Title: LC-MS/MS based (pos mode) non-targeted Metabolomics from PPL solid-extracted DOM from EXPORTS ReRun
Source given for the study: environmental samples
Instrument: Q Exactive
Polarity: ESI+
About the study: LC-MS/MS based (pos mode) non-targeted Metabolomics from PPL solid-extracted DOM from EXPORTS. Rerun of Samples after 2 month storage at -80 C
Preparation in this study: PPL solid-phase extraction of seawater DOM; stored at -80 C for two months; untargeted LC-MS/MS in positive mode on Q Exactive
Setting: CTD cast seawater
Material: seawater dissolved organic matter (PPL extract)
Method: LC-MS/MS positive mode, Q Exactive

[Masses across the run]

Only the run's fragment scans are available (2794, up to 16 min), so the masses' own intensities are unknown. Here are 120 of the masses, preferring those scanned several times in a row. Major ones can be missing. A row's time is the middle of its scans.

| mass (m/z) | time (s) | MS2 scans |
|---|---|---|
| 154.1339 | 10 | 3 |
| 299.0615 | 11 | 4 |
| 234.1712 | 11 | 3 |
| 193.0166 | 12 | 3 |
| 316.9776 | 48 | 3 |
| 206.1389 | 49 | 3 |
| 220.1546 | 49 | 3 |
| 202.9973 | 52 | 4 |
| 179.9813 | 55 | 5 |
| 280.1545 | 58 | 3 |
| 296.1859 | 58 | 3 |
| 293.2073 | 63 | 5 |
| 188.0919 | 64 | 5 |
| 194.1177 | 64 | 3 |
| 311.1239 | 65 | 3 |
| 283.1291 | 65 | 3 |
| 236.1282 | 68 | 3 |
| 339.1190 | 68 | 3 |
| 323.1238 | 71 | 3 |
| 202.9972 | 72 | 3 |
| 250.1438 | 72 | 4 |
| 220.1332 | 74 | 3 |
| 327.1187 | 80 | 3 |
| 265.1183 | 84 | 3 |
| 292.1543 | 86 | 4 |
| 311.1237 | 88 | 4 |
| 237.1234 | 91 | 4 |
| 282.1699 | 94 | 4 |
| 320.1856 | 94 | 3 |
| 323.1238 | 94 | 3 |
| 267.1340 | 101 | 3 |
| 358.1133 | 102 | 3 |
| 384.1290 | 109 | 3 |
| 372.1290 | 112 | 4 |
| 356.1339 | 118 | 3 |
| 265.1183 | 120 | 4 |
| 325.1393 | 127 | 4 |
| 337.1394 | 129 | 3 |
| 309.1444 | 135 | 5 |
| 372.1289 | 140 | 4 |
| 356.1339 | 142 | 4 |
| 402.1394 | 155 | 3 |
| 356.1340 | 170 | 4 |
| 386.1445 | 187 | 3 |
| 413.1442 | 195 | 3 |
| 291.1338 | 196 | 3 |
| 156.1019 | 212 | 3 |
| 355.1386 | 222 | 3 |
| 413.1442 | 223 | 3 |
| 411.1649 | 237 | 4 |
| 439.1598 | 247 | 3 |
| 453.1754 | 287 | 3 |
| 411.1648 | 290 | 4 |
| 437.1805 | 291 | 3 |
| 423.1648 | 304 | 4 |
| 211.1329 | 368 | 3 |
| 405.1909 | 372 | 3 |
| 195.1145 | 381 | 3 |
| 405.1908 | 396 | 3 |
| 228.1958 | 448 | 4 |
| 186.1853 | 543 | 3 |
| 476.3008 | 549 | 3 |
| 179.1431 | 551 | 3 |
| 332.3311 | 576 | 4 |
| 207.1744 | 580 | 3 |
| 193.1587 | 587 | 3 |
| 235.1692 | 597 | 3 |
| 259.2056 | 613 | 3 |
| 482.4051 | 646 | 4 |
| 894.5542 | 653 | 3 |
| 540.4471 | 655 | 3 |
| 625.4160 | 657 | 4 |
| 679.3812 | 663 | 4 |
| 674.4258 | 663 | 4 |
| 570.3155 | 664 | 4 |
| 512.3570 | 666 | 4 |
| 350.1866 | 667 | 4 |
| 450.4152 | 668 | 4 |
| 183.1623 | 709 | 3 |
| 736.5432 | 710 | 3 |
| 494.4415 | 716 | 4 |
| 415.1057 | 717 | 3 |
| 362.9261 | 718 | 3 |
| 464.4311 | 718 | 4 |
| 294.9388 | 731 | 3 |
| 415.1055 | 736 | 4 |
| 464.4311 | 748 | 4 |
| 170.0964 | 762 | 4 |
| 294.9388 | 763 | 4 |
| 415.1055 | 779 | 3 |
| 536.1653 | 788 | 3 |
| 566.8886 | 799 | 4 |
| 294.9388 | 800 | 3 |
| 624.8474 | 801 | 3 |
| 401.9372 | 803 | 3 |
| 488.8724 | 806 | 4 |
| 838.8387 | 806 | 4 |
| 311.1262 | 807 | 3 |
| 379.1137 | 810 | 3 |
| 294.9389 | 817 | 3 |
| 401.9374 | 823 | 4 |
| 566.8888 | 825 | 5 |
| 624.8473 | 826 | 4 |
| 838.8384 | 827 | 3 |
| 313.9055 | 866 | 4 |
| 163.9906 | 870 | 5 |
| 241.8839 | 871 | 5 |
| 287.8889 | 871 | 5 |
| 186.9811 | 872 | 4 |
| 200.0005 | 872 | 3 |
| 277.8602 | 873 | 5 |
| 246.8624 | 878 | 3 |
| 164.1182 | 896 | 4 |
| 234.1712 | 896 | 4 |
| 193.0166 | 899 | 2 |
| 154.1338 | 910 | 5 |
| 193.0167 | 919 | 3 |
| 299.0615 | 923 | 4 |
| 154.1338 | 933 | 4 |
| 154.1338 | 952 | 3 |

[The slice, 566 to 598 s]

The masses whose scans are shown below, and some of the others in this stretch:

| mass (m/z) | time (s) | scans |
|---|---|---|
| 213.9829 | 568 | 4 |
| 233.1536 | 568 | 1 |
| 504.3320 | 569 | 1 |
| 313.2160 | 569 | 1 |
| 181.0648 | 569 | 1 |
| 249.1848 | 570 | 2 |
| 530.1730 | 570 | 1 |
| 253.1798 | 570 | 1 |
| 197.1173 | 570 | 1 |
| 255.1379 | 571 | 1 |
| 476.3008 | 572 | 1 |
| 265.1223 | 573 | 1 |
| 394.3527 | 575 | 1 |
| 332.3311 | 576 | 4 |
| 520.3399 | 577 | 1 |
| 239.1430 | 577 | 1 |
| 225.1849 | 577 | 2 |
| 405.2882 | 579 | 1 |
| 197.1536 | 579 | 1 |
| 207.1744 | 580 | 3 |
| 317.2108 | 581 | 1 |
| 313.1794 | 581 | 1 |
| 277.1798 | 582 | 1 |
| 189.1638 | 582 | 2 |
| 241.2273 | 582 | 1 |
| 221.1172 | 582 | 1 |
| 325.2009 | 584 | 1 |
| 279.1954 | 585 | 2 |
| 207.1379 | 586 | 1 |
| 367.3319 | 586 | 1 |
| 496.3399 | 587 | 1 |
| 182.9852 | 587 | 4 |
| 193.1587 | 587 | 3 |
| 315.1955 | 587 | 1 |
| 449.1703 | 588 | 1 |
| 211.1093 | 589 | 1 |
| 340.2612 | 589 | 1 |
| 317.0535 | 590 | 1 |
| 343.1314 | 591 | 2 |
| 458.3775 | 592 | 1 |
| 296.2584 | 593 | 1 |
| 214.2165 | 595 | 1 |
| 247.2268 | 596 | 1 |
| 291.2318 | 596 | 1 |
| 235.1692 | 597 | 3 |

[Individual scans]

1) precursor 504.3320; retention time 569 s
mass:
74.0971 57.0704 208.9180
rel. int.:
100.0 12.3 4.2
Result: Candidate ion formulas, none certain: C29H46NO6+ 0.62. Under C29H46NO6+: peaks explained: 74.0971 C4H12N+, 57.0704 C4H9+. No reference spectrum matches.

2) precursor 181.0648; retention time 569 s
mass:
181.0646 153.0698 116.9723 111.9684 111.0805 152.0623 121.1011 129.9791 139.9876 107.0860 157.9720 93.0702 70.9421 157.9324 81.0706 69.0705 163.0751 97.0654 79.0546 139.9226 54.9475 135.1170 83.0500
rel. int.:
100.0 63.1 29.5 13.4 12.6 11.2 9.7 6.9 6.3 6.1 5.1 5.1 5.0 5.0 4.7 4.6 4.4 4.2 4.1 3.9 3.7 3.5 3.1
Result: The ion is C13H9O+.

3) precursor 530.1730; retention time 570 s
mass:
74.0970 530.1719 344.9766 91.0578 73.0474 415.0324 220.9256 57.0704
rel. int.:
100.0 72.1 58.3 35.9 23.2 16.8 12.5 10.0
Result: Low-mass fragments fit 74.0970 C4H12N+, 57.0704 C4H9+. No formula scored well. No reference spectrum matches.

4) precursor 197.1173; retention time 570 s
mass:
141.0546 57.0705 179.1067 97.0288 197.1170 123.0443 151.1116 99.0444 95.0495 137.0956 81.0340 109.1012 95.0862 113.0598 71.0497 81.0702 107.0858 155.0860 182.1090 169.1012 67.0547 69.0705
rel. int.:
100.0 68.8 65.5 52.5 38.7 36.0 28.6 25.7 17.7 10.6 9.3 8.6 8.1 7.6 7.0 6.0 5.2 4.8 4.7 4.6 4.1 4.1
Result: C11H17O3+; most likely C11H16O3 as [M+H]+. No structure assigned.
Annotated peaks: 197.1170: precursor; 179.1067: C11H15O2+; 151.1116: C10H15O+; 141.0546: C7H9O3+; 137.0956: C9H13O+; 123.0443: C7H7O2+; 113.0598: C6H9O2+; 109.1012: C8H13+; 107.0858: C8H11+; 99.0444: C5H7O2+; 97.0288: C5H5O2+; 95.0862: C7H11+; 95.0495: C6H7O+; 81.0702: C6H9+; 81.0340: C5H5O+; 71.0497: C4H7O+; 69.0705: C5H9+; 67.0547: C5H7+; 57.0705: C4H9+

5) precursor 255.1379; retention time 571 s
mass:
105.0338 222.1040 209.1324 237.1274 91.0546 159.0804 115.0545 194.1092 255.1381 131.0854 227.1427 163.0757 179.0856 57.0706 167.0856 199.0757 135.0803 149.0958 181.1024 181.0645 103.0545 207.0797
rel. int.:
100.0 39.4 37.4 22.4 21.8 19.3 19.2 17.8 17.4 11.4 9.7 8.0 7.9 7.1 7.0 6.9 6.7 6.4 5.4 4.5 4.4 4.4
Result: C17H19O2+; most likely C17H18O2 as [M+H]+. No structure assigned.
Annotated peaks: 255.1381: precursor; 237.1274: C17H17O+; 222.1040: C16H14O+•; 209.1324: C16H17+; 199.0757: C13H11O2+; 194.1092: C15H14+•; 181.1024: C14H13+; 181.0645: C13H9O+; 179.0856: C14H11+; 167.0856: C13H11+; 163.0757: C10H11O2+; 159.0804: C11H11O+; 149.0958: C10H13O+; 135.0803: C9H11O+; 131.0854: C10H11+; 115.0545: C9H7+; 105.0338: C7H5O+; 103.0545: C8H7+; 91.0546: C7H7+; 57.0706: C4H9+

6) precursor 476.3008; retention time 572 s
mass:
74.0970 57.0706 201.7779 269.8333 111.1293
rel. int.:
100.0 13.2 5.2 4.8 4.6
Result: The ion is C27H42NO6+. A better scan would help confirm this.
Annotated peaks: 74.0970: C4H12N+; 57.0706: C4H9+

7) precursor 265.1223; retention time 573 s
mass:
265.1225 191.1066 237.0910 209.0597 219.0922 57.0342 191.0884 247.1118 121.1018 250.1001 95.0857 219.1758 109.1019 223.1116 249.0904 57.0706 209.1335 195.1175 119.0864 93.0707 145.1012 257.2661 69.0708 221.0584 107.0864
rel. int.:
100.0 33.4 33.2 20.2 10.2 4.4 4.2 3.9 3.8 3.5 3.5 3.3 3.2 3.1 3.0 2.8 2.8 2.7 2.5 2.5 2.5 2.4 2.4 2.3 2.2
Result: C18H17O2+; most likely C18H16O2 as [M+H]+. No structure assigned.
Annotated peaks: 265.1225: precursor; 250.1001: C17H14O2+•; 247.1118: C18H15O+; 237.0910: C16H13O2+; 223.1116: C16H15O+; 209.1335: C16H17+; 209.0597: C14H9O2+; 195.1175: C15H15+; 145.1012: C11H13+; 119.0864: C9H11+; 107.0864: C8H11+; 95.0857: C7H11+; 93.0707: C7H9+; 69.0708: C5H9+; 57.0706: C4H9+; 57.0342: C3H5O+

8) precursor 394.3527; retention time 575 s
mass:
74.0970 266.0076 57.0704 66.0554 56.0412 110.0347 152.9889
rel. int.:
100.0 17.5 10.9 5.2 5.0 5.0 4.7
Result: Low-mass fragments fit 74.0970 C4H12N+, 57.0704 C4H9+. No formula scored well. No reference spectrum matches.

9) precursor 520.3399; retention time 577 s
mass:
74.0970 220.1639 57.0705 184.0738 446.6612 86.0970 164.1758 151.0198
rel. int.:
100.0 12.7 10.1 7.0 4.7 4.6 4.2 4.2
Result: The ion is C26H51NO7P+. Class: Glycerophospholipids.
Annotated peaks: 184.0738: C5H15NO4P+; 86.0970: C5H12N+; 74.0970: C4H12N+; 57.0705: C4H9+

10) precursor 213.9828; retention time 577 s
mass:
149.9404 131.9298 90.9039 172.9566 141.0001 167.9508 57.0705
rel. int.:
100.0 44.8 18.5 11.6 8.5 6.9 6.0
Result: Reads as inorganic or metal-containing ion.

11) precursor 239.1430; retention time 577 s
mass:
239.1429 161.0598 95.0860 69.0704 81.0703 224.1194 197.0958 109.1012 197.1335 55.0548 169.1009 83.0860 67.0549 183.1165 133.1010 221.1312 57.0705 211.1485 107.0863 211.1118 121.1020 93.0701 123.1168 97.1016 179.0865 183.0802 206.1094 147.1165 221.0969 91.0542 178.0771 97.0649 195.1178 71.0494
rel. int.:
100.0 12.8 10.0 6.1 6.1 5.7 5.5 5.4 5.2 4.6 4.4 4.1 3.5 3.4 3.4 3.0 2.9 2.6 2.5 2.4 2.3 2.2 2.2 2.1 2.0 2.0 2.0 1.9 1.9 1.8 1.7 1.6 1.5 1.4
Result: The ion is C17H19O+.
Annotated peaks: 239.1429: precursor; 224.1194: C16H16O+•; 211.1485: C16H19+; 211.1118: C15H15O+; 206.1094: C16H14+•; 197.1335: C15H17+; 197.0958: C14H13O+; 195.1178: C15H15+; 183.1165: C14H15+; 183.0802: C13H11O+; 179.0865: C14H11+; 169.1009: C13H13+; 147.1165: C11H15+; 133.1010: C10H13+; 123.1168: C9H15+; 121.1020: C9H13+; 109.1012: C8H13+; 107.0863: C8H11+; 97.1016: C7H13+; 97.0649: C6H9O+; 95.0860: C7H11+; 93.0701: C7H9+; 91.0542: C7H7+; 83.0860: C6H11+; 81.0703: C6H9+; 71.0494: C4H7O+; 69.0704: C5H9+; 67.0549: C5H7+; 57.0705: C4H9+; 55.0548: C4H7+

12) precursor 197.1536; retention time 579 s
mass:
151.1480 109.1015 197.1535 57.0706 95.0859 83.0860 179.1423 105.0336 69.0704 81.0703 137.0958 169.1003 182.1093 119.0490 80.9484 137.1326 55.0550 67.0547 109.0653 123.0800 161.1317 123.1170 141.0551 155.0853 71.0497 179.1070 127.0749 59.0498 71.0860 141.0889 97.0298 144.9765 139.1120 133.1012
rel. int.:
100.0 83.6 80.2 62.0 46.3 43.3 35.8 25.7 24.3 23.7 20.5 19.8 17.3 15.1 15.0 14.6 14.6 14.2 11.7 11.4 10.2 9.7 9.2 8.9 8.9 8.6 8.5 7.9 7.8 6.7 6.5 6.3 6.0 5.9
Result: C12H21O2+; most likely C12H20O2 as [M+H]+. No structure assigned.
Annotated peaks: 197.1535: precursor; 151.1480: C11H19+; 139.1120: C9H15O+; 137.1326: C10H17+; 137.0958: C9H13O+; 133.1012: C10H13+; 127.0749: C7H11O2+; 123.1170: C9H15+; 123.0800: C8H11O+; 109.1015: C8H13+; 109.0653: C7H9O+; 95.0859: C7H11+; 83.0860: C6H11+; 81.0703: C6H9+; 71.0860: C5H11+; 71.0497: C4H7O+; 69.0704: C5H9+; 67.0547: C5H7+; 59.0498: C3H7O+; 57.0706: C4H9+; 55.0550: C4H7+

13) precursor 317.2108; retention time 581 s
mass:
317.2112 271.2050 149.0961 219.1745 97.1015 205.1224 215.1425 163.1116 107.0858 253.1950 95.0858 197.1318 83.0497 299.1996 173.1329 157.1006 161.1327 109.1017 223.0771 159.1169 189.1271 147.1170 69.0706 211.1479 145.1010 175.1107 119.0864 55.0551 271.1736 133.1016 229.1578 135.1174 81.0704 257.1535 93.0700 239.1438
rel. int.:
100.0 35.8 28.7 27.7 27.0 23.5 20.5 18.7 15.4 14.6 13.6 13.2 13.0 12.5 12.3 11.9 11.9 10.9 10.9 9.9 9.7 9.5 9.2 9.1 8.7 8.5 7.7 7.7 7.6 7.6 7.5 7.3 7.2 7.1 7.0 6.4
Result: The ion is C20H29O3+.
Annotated peaks: 317.2112: precursor; 257.1535: C17H21O2+; 253.1950: C19H25+; 239.1438: C17H19O+; 219.1745: C15H23O+; 211.1479: C16H19+; 205.1224: C13H17O2+; 189.1271: C13H17O+; 173.1329: C13H17+; 163.1116: C11H15O+; 161.1327: C12H17+; 159.1169: C12H15+; 149.0961: C10H13O+; 147.1170: C11H15+; 145.1010: C11H13+; 135.1174: C10H15+; 133.1016: C10H13+; 119.0864: C9H11+; 109.1017: C8H13+; 107.0858: C8H11+; 97.1015: C7H13+; 95.0858: C7H11+; 93.0700: C7H9+; 83.0497: C5H7O+; 81.0704: C6H9+; 69.0706: C5H9+; 55.0551: C4H7+
Possible structures (probability): 7-oxo-13-epi-pimara-8,15-dien-18-oic acid, C=CC1(C)CCC2=C(C1)C(=O)CC1C(C)(C(=O)O)CCCC21C as [M+H]+ (12%); C=CC1(C)CCC2=C(CCC3C(C)(C(=O)O)CCCC23C)C1=O as [M+H]+ (8%); C=CC1(C)CC2CCC3C(C)(C(=O)O)CCCC3(C)C2=CC1=O as [M+H]+ (6%); CC(C)C1(O)C=C2C(=O)CC3C(C)(C(=O)O)CCCC3(C)C2CC1 as [M+H-H2O]+ (4%); CC(C)C1=CCC2C(=CCC3C(C)(C(=O)O)CCCC23C)C1=O as [M+H]+ (3%); other (67%)

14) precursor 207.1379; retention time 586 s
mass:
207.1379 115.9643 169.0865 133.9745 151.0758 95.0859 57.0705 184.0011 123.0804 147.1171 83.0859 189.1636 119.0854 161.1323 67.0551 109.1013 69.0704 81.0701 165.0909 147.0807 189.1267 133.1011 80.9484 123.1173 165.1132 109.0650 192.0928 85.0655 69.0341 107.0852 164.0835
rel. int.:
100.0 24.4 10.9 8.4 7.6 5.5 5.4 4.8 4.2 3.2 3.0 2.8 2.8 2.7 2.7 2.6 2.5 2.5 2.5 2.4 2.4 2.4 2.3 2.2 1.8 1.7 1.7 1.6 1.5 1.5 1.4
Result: The ion is C13H19O2+.

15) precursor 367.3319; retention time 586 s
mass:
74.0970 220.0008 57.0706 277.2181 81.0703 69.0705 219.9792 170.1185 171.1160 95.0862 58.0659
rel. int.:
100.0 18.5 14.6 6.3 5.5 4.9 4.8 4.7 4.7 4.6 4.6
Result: Best ion formula, uncertain: C22H43N2O2+.
Annotated peaks: 170.1185: C9H16NO2+; 95.0862: C7H11+; 81.0703: C6H9+; 74.0970: C4H12N+; 69.0705: C5H9+; 58.0659: C3H8N+; 57.0706: C4H9+
Possible structures for C22H42N2O2 [M+H]+ (probability): N',N'-diethyloctadec-9-enediamide, CCN(CC)C(=O)CCCCCCCC=CCCCCCCCC(N)=O (9%); other (91%)

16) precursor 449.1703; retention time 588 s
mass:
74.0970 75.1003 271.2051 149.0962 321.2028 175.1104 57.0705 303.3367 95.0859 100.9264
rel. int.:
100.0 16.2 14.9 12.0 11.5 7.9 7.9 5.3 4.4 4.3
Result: Low-mass fragments fit 149.0962 C10H13O+, 74.0970 C4H12N+, 57.0705 C4H9+. No formula scored well. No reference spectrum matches.

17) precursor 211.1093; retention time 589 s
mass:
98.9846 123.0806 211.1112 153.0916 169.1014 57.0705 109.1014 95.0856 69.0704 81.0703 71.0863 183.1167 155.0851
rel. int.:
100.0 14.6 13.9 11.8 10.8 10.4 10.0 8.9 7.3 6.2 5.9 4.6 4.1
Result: Best ion formula, uncertain: C8H20O4P+.
Annotated peaks: 211.1112: precursor; 123.0806: C8H11O+; 109.1014: C8H13+; 98.9846: H4O4P+; 95.0856: C7H11+; 81.0703: C6H9+; 71.0863: C5H11+; 69.0704: C5H9+; 57.0705: C4H9+

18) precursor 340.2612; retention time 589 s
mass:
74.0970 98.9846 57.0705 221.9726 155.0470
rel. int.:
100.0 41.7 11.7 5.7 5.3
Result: Low-mass fragments fit 74.0970 C4H12N+, 57.0705 C4H9+. No formula scored well. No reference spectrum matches.

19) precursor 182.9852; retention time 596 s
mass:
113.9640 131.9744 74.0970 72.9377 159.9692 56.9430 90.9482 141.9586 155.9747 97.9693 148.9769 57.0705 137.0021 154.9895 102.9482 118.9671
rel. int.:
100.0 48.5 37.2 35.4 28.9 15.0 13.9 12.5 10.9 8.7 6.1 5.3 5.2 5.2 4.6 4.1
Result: Reads as inorganic or metal-containing ion.

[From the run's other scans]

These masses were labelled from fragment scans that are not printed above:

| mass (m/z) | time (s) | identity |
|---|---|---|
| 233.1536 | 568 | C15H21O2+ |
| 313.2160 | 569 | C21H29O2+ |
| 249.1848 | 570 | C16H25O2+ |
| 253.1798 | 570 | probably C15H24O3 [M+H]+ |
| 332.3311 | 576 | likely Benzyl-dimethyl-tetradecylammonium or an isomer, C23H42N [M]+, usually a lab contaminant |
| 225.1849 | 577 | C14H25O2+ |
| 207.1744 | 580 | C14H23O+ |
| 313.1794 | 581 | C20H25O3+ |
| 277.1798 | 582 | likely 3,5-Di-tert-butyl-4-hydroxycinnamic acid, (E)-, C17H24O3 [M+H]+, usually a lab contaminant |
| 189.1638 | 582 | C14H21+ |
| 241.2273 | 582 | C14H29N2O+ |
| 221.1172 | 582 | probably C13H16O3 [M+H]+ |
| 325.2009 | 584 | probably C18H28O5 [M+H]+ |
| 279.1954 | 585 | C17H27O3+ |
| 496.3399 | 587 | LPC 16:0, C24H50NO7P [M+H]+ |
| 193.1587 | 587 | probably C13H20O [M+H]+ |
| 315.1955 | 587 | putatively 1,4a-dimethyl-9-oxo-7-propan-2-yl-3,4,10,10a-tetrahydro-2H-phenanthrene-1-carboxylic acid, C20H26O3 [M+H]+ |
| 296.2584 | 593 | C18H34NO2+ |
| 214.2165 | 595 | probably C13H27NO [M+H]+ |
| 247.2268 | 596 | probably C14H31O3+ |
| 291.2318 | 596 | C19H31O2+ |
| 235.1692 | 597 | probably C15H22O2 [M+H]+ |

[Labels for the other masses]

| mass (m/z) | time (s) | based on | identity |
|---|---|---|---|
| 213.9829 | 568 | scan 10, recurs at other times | probably an inorganic or metal-containing ion (perhaps background, or a peak's tail) |
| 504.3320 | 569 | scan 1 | unknown |
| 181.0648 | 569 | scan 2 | probably C13H9O+ |
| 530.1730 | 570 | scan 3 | unknown |
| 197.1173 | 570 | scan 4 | probably C11H16O3 [M+H]+ |
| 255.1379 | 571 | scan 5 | probably C17H18O2 [M+H]+ |
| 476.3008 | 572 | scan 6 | probably C27H42NO6+ |
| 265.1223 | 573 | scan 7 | probably C18H16O2 [M+H]+ |
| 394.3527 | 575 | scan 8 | unknown |
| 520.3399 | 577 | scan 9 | C26H51NO7P+ |
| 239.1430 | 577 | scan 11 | C17H19O+ |
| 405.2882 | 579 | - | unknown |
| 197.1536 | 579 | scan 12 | probably C12H20O2 [M+H]+ |
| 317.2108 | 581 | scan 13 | C20H29O3+ |
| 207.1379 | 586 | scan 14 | probably C13H19O2+ |
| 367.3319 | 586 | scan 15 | tentatively C22H43N2O2+ |
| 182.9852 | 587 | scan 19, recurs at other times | probably an inorganic or metal-containing ion (perhaps background, or a peak's tail) |
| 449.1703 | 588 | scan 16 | unknown |
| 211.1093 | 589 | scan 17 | tentatively C8H20O4P+ |
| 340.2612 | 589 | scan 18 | unknown |
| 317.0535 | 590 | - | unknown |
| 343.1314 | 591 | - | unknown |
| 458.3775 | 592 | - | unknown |